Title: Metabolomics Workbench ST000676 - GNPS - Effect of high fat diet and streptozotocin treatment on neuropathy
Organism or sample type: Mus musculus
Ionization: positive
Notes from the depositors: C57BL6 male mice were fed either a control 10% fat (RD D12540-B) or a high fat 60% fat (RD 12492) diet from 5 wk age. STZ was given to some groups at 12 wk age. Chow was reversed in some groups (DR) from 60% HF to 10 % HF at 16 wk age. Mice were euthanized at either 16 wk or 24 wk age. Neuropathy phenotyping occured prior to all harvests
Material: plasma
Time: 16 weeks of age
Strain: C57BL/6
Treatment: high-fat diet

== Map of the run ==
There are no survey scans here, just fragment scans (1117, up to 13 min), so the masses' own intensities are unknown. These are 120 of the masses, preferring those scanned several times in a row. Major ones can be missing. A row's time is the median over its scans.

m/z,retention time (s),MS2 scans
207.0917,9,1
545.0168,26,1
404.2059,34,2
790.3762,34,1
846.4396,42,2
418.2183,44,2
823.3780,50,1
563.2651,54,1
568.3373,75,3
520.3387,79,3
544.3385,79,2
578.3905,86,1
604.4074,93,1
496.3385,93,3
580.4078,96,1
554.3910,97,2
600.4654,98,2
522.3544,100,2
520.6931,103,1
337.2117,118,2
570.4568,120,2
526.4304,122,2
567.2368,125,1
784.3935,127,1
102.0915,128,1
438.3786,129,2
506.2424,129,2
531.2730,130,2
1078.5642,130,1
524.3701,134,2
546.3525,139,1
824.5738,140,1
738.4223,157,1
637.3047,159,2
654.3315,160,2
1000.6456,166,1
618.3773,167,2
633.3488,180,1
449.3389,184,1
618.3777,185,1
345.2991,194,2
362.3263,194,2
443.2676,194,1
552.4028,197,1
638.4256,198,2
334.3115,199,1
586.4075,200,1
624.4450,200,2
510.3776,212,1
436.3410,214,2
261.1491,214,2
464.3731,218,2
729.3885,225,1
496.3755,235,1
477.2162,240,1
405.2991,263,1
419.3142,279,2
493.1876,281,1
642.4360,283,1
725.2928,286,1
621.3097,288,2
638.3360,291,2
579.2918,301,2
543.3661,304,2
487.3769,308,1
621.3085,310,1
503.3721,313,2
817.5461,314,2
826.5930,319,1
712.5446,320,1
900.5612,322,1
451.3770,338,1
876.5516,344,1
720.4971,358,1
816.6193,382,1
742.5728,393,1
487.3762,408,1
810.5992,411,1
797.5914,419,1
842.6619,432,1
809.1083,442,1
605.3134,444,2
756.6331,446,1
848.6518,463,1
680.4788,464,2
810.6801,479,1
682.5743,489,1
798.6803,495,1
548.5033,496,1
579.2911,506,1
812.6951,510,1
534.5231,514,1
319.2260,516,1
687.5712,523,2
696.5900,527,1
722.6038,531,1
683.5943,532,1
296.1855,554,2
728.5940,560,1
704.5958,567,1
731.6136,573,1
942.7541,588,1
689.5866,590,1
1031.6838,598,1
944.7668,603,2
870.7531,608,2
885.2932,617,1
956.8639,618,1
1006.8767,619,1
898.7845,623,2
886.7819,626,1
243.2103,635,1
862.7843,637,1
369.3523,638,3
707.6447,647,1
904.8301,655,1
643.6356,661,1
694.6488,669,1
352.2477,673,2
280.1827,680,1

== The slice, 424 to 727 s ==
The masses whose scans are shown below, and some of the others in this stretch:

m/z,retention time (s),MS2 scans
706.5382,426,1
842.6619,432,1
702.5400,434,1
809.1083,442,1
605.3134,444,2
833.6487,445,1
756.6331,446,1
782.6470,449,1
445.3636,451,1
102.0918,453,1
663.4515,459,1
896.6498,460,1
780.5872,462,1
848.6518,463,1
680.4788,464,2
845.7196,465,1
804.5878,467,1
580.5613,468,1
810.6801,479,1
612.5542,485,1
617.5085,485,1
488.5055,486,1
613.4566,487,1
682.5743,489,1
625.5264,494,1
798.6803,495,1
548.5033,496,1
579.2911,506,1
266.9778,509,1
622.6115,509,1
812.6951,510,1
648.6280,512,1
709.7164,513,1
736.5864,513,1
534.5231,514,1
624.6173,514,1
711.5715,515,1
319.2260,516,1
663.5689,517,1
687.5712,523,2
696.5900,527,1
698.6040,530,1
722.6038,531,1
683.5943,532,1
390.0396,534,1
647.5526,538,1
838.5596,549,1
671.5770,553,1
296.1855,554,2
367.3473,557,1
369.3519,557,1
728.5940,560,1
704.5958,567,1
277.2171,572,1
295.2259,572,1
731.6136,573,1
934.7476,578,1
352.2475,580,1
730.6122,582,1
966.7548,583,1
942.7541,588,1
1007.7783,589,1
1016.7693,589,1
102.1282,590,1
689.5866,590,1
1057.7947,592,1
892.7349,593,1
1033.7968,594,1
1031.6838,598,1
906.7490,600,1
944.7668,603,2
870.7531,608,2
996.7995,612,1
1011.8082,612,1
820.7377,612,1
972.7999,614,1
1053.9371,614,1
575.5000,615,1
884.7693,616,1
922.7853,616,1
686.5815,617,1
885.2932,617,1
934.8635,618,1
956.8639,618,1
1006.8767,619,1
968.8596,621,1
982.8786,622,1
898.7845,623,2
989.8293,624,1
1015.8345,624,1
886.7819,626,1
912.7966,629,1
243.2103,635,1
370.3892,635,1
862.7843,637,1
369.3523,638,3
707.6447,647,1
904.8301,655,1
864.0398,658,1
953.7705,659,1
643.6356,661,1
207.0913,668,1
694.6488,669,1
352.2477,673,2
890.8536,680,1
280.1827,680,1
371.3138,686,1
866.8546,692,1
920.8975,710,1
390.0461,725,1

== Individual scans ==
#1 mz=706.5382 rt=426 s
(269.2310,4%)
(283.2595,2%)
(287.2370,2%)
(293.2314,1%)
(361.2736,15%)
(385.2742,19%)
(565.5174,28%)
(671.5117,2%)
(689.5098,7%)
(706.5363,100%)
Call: Composition C45H72NO5+; not identified further. Estimated probability 0.99. Likely class: Glycerolipids.
Peak assignments: m/z 706.5363 C45H72NO5+ (precursor) | m/z 689.5098 C45H69O5+ loss of NH3 | m/z 385.2742 C25H37O3+ | m/z 361.2736 C23H37O3+ | m/z 293.2314 C15H33O5+ | m/z 287.2370 C20H31O+

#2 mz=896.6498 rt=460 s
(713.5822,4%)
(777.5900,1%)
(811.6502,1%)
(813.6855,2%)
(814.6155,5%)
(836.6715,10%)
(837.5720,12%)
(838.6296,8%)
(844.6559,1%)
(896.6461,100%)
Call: Tentatively the lipid PC O-44:7 (C52H92NO7P, [M+Na]+). Another ion of the same compound would help confirm this. Estimated probability 0.65.
Peak assignments: m/z 896.6461 C52H92NNaO7P+ (precursor) | m/z 838.6296 C52H87O6P+• | m/z 837.5720 C49H83NaO7P+ loss of C3H9N | m/z 814.6155 C49H85NO6P+ loss of C3H7NaO

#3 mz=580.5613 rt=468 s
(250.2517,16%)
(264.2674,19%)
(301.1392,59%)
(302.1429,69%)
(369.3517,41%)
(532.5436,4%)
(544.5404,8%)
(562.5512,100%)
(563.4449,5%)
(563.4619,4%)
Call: Ion formula probably C37H74NO3+. This scan alone may not settle the call.

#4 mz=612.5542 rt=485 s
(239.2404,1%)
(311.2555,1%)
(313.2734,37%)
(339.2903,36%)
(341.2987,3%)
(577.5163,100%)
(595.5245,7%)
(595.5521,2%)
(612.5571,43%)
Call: Lipid: DG 16:0_18:1 (C37H70O5, [M+NH4]+).
Peak assignments: m/z 612.5571 C37H74NO5+ (precursor) | m/z 577.5163 C37H69O4+ loss of H2O + NH3 | m/z 339.2903 C21H39O3+ | m/z 313.2734 C19H37O3+

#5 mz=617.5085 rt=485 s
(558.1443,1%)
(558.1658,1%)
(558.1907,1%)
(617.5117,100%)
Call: Appears at about the same time as scan 4, and together they fit one molecule, C37H70O5, as [M+NH4]+ there and [M+Na]+ here. The ion is then C37H70NaO5+.

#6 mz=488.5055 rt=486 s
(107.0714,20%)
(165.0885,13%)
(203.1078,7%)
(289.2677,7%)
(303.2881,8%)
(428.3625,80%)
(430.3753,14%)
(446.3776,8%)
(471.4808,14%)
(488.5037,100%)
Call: Composition C30H66NO3+; not identified further. This scan alone may not settle the call.

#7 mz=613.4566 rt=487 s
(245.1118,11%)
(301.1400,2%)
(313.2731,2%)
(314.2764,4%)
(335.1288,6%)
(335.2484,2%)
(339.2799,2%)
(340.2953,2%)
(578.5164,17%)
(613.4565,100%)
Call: Composition C40H62NaO3+; not identified further. Another ion of the same compound would help confirm this.

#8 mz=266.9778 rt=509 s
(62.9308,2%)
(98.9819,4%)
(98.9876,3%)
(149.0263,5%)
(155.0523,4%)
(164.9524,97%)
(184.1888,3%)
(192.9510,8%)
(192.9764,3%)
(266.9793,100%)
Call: Reads as inorganic or metal-containing ion. Estimated probability 0.80.

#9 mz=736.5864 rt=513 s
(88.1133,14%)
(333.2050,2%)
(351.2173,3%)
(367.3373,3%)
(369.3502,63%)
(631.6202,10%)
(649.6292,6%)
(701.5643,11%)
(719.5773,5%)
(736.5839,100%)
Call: Ion formula probably C47H78NO5+. Estimated probability 0.62.
Peak assignments: m/z 736.5839 C47H78NO5+ (precursor) | m/z 369.3502 C27H45+ | m/z 367.3373 C27H43+ | m/z 351.2173 C20H31O5+

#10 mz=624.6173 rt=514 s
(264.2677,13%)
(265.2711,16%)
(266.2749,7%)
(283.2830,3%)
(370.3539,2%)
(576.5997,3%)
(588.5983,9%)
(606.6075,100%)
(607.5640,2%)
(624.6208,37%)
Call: Ion formula probably C40H80NO3+. The selected precursor is its M+2 isotope peak.

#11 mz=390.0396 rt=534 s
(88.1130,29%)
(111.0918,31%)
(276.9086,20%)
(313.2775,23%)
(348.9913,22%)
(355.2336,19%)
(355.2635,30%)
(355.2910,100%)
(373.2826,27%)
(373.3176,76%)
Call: By mass alone: 111.0918 C6H11N2+, 88.1130 C5H14N+. Formula: undetermined. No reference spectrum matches.

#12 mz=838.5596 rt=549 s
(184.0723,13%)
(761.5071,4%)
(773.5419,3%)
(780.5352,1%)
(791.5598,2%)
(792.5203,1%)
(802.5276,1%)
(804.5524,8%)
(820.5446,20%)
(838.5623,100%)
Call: Tentatively the lipid PC 38:6;O2 (C46H80NO10P, [M+H]+). Estimated probability 0.61.
Peak assignments: m/z 838.5623 C46H81NO10P+ (precursor) | m/z 820.5446 C46H79NO9P+ loss of H2O | m/z 792.5203 C44H75NO9P+ loss of C2H6O | m/z 184.0723 C5H15NO4P+

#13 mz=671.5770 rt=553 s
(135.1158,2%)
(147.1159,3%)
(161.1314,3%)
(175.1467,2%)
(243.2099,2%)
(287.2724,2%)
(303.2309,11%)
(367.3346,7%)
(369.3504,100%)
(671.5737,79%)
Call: Probably CE 20:5, C47H74O2, as [M+H]+. Estimated probability 0.75.
Peak assignments: m/z 671.5737 C47H75O2+ (precursor) | m/z 369.3504 C27H45+ | m/z 367.3346 C27H43+ | m/z 303.2309 C20H31O2+

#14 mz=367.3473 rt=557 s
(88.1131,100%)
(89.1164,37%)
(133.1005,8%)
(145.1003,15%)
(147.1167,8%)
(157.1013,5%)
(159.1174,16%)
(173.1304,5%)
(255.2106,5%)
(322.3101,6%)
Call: By mass alone: 159.1174 C12H15+, 147.1167 C11H15+, 88.1131 C5H14N+. Formula: undetermined. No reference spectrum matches.

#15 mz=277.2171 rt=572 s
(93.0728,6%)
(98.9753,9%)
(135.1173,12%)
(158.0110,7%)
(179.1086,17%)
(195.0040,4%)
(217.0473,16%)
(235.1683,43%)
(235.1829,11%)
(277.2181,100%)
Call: Ion formula probably C18H29O2+.

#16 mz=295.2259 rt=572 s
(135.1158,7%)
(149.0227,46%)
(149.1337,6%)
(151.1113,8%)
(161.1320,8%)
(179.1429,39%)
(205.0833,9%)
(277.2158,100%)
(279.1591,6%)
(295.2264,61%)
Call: C18H31O3+; most likely C18H30O3 as [M+H]+. No structure assigned. Estimated probability 0.85.
Peak assignments: m/z 295.2264 C18H31O3+ (precursor) | m/z 277.2158 C18H29O2+ loss of H2O | m/z 179.1429 C12H19O+ | m/z 161.1320 C12H17+ | m/z 151.1113 C10H15O+ | m/z 149.1337 C11H17+ | m/z 135.1158 C10H15+

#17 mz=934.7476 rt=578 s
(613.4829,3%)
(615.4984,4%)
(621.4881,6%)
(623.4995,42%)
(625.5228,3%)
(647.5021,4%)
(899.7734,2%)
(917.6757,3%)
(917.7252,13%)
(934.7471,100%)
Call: C59H100NO7+; most likely C59H96O7 as [M+NH4]+. No structure assigned. Estimated probability 0.86.
Peak assignments: m/z 934.7471 C59H100NO7+ (precursor) | m/z 917.7252 C59H97O7+ loss of NH3 | m/z 647.5021 C43H67O4+ | m/z 623.4995 C41H67O4+ | m/z 621.4881 C41H65O4+ | m/z 615.4984 C39H67O5+ | m/z 613.4829 C39H65O5+

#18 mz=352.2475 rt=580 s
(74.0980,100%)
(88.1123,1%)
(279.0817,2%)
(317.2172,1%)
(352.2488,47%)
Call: Ion formula probably C20H34NO4+. This scan alone may not settle the call.

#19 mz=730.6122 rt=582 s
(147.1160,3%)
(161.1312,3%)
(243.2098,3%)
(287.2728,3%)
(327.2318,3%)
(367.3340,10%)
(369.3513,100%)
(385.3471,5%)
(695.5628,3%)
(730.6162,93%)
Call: Probably CE 22:6;O, C49H76O3, as [M+NH4]+. Estimated probability 0.83.
Peak assignments: m/z 730.6162 C49H80NO3+ (precursor) | m/z 385.3471 C27H45O+ | m/z 369.3513 C27H45+ | m/z 367.3340 C27H43+

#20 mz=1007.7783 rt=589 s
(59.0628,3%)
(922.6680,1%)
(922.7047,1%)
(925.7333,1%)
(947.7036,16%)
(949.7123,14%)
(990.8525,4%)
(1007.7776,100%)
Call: Ion formula probably C65H103N2O6+. Another ion of the same compound would help confirm this. Estimated probability 0.54.
Peak assignments: m/z 1007.7776 C65H103N2O6+ (precursor) | m/z 949.7123 C62H95NO6+• | m/z 947.7036 C62H93NO6+• | m/z 922.7047 C64H92NO3+

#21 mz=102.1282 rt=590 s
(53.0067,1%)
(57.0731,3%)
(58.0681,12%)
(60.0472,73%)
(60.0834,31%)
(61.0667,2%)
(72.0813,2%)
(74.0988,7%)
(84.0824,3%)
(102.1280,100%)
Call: Ion formula probably C6H16N+.

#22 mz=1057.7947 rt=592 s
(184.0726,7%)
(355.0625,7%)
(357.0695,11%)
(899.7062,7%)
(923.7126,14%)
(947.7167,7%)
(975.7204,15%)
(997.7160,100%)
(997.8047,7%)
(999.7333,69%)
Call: Ion formula probably C69H105N2O6+. Another ion of the same compound would help confirm this. Estimated probability 0.64.
Peak assignments: m/z 999.7333 C66H97NO6+• | m/z 997.7160 C66H95NO6+• | m/z 947.7167 C63H95O6+

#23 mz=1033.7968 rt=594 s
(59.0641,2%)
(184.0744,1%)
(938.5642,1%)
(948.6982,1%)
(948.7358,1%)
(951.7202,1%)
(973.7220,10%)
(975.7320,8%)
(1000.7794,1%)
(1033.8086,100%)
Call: Ion formula probably C67H105N2O6+. Another ion of the same compound would help confirm this. Estimated probability 0.67.
Peak assignments: m/z 1033.8086 C67H105N2O6+ (precursor) | m/z 975.7320 C64H97NO6+• | m/z 973.7220 C65H97O6+ loss of C2H8N2 | m/z 948.6982 C61H92N2O6+•

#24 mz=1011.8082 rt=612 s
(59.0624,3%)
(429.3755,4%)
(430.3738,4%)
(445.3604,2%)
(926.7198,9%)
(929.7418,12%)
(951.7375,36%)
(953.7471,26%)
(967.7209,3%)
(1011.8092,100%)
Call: Ion formula probably C65H107N2O6+. Another ion of the same compound would help confirm this. Estimated probability 0.66.
Peak assignments: m/z 1011.8092 C65H107N2O6+ (precursor) | m/z 953.7471 C62H99NO6+• | m/z 951.7375 C63H99O6+ loss of C2H8N2 | m/z 929.7418 C64H97O4+ | m/z 926.7198 C60H96NO6+ loss of C5H11N | m/z 445.3604 C31H45N2+ | m/z 429.3755 C29H49O2+

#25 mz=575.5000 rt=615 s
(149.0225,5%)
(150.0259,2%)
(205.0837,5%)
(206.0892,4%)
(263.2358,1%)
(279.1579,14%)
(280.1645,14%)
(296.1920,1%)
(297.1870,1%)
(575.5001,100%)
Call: Formula candidates: C35H68NaO4+ 0.12. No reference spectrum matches.

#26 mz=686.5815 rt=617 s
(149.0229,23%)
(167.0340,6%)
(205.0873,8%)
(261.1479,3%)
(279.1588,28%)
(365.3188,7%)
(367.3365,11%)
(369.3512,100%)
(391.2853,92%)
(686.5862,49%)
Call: Formula candidates: C42H76N3O4+ 0.10. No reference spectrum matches.

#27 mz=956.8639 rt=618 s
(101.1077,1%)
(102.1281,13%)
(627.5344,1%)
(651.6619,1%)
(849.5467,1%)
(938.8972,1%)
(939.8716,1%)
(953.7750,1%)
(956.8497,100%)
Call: Ion formula probably C61H114NO6+. This scan alone may not settle the call. Estimated probability 0.77.
Peak assignments: m/z 651.6619 C43H87O3+ | m/z 627.5344 C41H71O4+

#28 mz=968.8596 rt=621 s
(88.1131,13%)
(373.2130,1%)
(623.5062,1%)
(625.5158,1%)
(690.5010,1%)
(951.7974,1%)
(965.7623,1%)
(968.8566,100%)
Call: Ion formula probably C62H114NO6+. This scan alone may not settle the call. Estimated probability 0.73.
Peak assignments: m/z 968.8566 C62H114NO6+ (precursor) | m/z 625.5158 C41H69O4+

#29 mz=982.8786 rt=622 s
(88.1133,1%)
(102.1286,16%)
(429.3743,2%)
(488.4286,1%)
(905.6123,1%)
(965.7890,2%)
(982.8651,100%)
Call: Ion formula probably C63H116NO6+. This scan alone may not settle the call. Estimated probability 0.74.
Peak assignments: m/z 429.3743 C29H49O2+

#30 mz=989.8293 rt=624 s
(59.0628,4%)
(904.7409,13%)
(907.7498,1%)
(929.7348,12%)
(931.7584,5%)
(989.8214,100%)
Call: Ion formula probably C63H109N2O6+. Another ion of the same compound would help confirm this. Estimated probability 0.56.
Peak assignments: m/z 989.8214 C63H109N2O6+ (precursor) | m/z 931.7584 C60H101NO6+• | m/z 904.7409 C58H98NO6+ loss of C5H11N

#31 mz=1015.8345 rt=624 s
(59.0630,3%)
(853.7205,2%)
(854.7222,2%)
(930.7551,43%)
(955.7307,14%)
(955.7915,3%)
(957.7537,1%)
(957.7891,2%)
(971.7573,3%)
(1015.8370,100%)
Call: Ion formula probably C65H111N2O6+. Another ion of the same compound would help confirm this. Estimated probability 0.61.
Peak assignments: m/z 1015.8370 C65H111N2O6+ (precursor) | m/z 957.7891 C63H105O6+ loss of C2H6N2 | m/z 955.7915 C62H103N2O5+ loss of C3H8O | m/z 930.7551 C60H100NO6+ loss of C5H11N

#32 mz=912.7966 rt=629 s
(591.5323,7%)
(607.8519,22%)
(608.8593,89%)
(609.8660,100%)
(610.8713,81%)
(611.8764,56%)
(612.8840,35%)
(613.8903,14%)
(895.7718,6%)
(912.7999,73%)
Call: Ion formula probably C58H106NO6+. Much of the strong signal is not assigned to this ion.

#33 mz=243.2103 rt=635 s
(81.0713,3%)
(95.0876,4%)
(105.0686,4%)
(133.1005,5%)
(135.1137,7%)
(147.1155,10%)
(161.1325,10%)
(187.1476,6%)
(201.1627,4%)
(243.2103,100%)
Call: Composition C18H27+; not identified further.

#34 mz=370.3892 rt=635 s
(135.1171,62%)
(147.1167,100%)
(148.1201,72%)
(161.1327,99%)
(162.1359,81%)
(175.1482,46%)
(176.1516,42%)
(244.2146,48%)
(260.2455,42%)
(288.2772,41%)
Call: By mass alone: 161.1327 C12H17+, 147.1167 C11H15+, 135.1171 C10H15+. Formula: undetermined. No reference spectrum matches.

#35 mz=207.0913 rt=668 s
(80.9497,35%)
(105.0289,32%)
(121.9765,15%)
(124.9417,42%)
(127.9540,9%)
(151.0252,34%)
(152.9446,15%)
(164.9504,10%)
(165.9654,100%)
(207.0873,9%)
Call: Likely calcium adduct ion: CaC8H18NONa+. Estimated probability 0.67.

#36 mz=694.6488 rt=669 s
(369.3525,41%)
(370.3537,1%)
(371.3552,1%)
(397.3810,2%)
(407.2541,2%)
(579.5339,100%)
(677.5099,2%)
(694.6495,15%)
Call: Ion formula probably C47H84NO2+. Estimated probability 0.78.
Peak assignments: m/z 694.6495 C47H84NO2+ (precursor) | m/z 579.5339 C40H69NO+• | m/z 369.3525 C27H45+

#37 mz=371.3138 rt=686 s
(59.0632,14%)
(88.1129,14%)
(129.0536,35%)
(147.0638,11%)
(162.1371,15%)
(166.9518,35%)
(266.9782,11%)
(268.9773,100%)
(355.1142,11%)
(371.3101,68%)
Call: Ion formula probably C22H43O4+. The call may need more than this one scan.

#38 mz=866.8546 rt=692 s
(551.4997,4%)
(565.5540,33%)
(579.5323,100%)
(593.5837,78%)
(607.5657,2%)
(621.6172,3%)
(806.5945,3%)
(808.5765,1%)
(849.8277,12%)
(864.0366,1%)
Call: Composition C55H112NO5+; not identified further. Estimated probability 0.99.
Peak assignments: m/z 849.8277 C55H109O5+ loss of NH3 | m/z 593.5837 C39H77O3+ | m/z 565.5540 C37H73O3+

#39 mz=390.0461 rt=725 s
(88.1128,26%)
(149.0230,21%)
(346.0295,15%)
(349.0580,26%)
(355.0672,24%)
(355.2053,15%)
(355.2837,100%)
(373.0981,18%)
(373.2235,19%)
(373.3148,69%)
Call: By mass alone: 88.1128 C5H14N+. Formula: undetermined. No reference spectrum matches.

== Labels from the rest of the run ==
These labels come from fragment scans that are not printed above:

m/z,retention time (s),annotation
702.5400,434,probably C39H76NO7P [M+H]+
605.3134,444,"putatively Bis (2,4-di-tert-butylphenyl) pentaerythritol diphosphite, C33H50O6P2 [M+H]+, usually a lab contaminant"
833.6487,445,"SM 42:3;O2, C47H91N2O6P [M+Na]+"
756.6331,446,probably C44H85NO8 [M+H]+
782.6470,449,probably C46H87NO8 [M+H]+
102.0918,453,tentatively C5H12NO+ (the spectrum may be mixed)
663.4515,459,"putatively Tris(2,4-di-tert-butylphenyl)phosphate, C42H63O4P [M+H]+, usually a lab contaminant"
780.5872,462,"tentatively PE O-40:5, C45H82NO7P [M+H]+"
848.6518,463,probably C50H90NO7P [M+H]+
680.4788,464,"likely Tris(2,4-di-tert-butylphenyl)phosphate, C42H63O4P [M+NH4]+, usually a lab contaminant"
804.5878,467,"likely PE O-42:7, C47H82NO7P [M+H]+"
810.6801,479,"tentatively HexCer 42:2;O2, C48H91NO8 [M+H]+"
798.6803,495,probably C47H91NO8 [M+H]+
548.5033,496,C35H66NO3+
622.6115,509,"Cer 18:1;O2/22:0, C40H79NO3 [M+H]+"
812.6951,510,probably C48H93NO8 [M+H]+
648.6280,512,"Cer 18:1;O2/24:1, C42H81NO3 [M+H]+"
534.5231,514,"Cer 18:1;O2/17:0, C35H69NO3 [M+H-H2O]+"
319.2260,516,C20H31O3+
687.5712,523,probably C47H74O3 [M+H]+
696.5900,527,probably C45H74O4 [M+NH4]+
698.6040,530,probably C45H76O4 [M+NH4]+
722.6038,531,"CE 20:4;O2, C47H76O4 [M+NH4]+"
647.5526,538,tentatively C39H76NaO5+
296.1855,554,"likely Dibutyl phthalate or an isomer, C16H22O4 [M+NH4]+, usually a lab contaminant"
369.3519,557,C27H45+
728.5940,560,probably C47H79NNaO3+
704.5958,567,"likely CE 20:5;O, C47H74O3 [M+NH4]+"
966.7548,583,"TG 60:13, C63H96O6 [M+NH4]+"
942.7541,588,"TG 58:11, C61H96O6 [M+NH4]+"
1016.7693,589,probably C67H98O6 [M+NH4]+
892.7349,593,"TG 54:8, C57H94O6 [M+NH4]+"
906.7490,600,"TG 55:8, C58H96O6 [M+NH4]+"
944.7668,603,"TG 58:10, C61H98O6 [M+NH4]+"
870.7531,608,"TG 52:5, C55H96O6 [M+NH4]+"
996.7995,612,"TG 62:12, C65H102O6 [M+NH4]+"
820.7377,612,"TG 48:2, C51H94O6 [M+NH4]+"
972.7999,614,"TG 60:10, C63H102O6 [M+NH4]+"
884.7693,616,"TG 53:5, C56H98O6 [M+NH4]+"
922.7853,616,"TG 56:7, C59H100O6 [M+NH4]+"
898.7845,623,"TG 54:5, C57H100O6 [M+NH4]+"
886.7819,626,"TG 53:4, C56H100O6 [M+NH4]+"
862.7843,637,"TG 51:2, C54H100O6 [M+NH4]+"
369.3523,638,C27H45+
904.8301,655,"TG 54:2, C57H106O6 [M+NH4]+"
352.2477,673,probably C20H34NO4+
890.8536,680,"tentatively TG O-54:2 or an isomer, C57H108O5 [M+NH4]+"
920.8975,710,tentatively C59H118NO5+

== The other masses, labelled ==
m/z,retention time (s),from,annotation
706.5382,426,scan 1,C45H72NO5+
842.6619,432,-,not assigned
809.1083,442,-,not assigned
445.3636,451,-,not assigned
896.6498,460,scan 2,"tentatively PC O-44:7, C52H92NO7P [M+Na]+"
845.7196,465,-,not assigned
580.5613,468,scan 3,tentatively C37H74NO3+
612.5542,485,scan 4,"DG 16:0_18:1, C37H70O5 [M+NH4]+"
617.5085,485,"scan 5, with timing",probably [M+Na]+ of the molecule that gives 612.5542 (DG 16:0_18:1)
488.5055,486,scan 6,probably C30H66NO3+
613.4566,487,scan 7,probably C40H62NaO3+
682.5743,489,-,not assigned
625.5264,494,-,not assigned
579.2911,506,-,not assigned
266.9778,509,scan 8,probably an inorganic or metal-containing ion
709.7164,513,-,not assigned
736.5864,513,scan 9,tentatively C47H78NO5+
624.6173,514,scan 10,perhaps an isotope peak of C40H80NO3+
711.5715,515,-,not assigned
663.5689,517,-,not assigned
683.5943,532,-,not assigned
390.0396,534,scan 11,not assigned
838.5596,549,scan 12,"tentatively PC 38:6;O2, C46H80NO10P [M+H]+"
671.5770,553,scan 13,"likely CE 20:5, C47H74O2 [M+H]+"
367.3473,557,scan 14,not assigned
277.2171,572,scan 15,tentatively C18H29O2+
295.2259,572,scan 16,probably C18H30O3 [M+H]+
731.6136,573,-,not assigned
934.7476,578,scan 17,probably C59H96O7 [M+NH4]+
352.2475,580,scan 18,tentatively C20H34NO4+
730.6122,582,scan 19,"likely CE 22:6;O, C49H76O3 [M+NH4]+"
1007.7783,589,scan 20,tentatively C65H103N2O6+
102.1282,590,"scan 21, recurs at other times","tentatively C6H16N+ (perhaps background, or a peak's tail)"
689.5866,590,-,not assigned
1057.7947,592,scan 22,tentatively C69H105N2O6+
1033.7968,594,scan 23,tentatively C67H105N2O6+
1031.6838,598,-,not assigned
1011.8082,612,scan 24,tentatively C65H107N2O6+
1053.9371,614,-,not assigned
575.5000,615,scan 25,not assigned
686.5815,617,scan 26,not assigned
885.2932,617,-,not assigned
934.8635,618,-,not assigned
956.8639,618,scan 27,tentatively C61H114NO6+
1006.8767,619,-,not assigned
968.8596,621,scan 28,tentatively C62H114NO6+
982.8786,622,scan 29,tentatively C63H116NO6+
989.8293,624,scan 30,tentatively C63H109N2O6+
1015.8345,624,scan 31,tentatively C65H111N2O6+
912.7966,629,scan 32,tentatively C58H106NO6+ (the spectrum may be mixed)
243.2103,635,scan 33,probably C18H27+
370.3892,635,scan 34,not assigned
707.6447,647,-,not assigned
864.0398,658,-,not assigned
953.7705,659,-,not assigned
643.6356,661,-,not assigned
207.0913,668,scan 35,probably a calcium adduct ion
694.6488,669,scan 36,tentatively C47H84NO2+
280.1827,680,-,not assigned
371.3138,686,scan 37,tentatively C22H43O4+
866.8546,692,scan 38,C55H112NO5+
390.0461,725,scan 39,not assigned

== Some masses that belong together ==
- At 485 s, 2 masses probably come from one molecule, DG 16:0_18:1 (C37H70O5): 612.5542 [M+NH4]+ and 617.5085 [M+Na]+.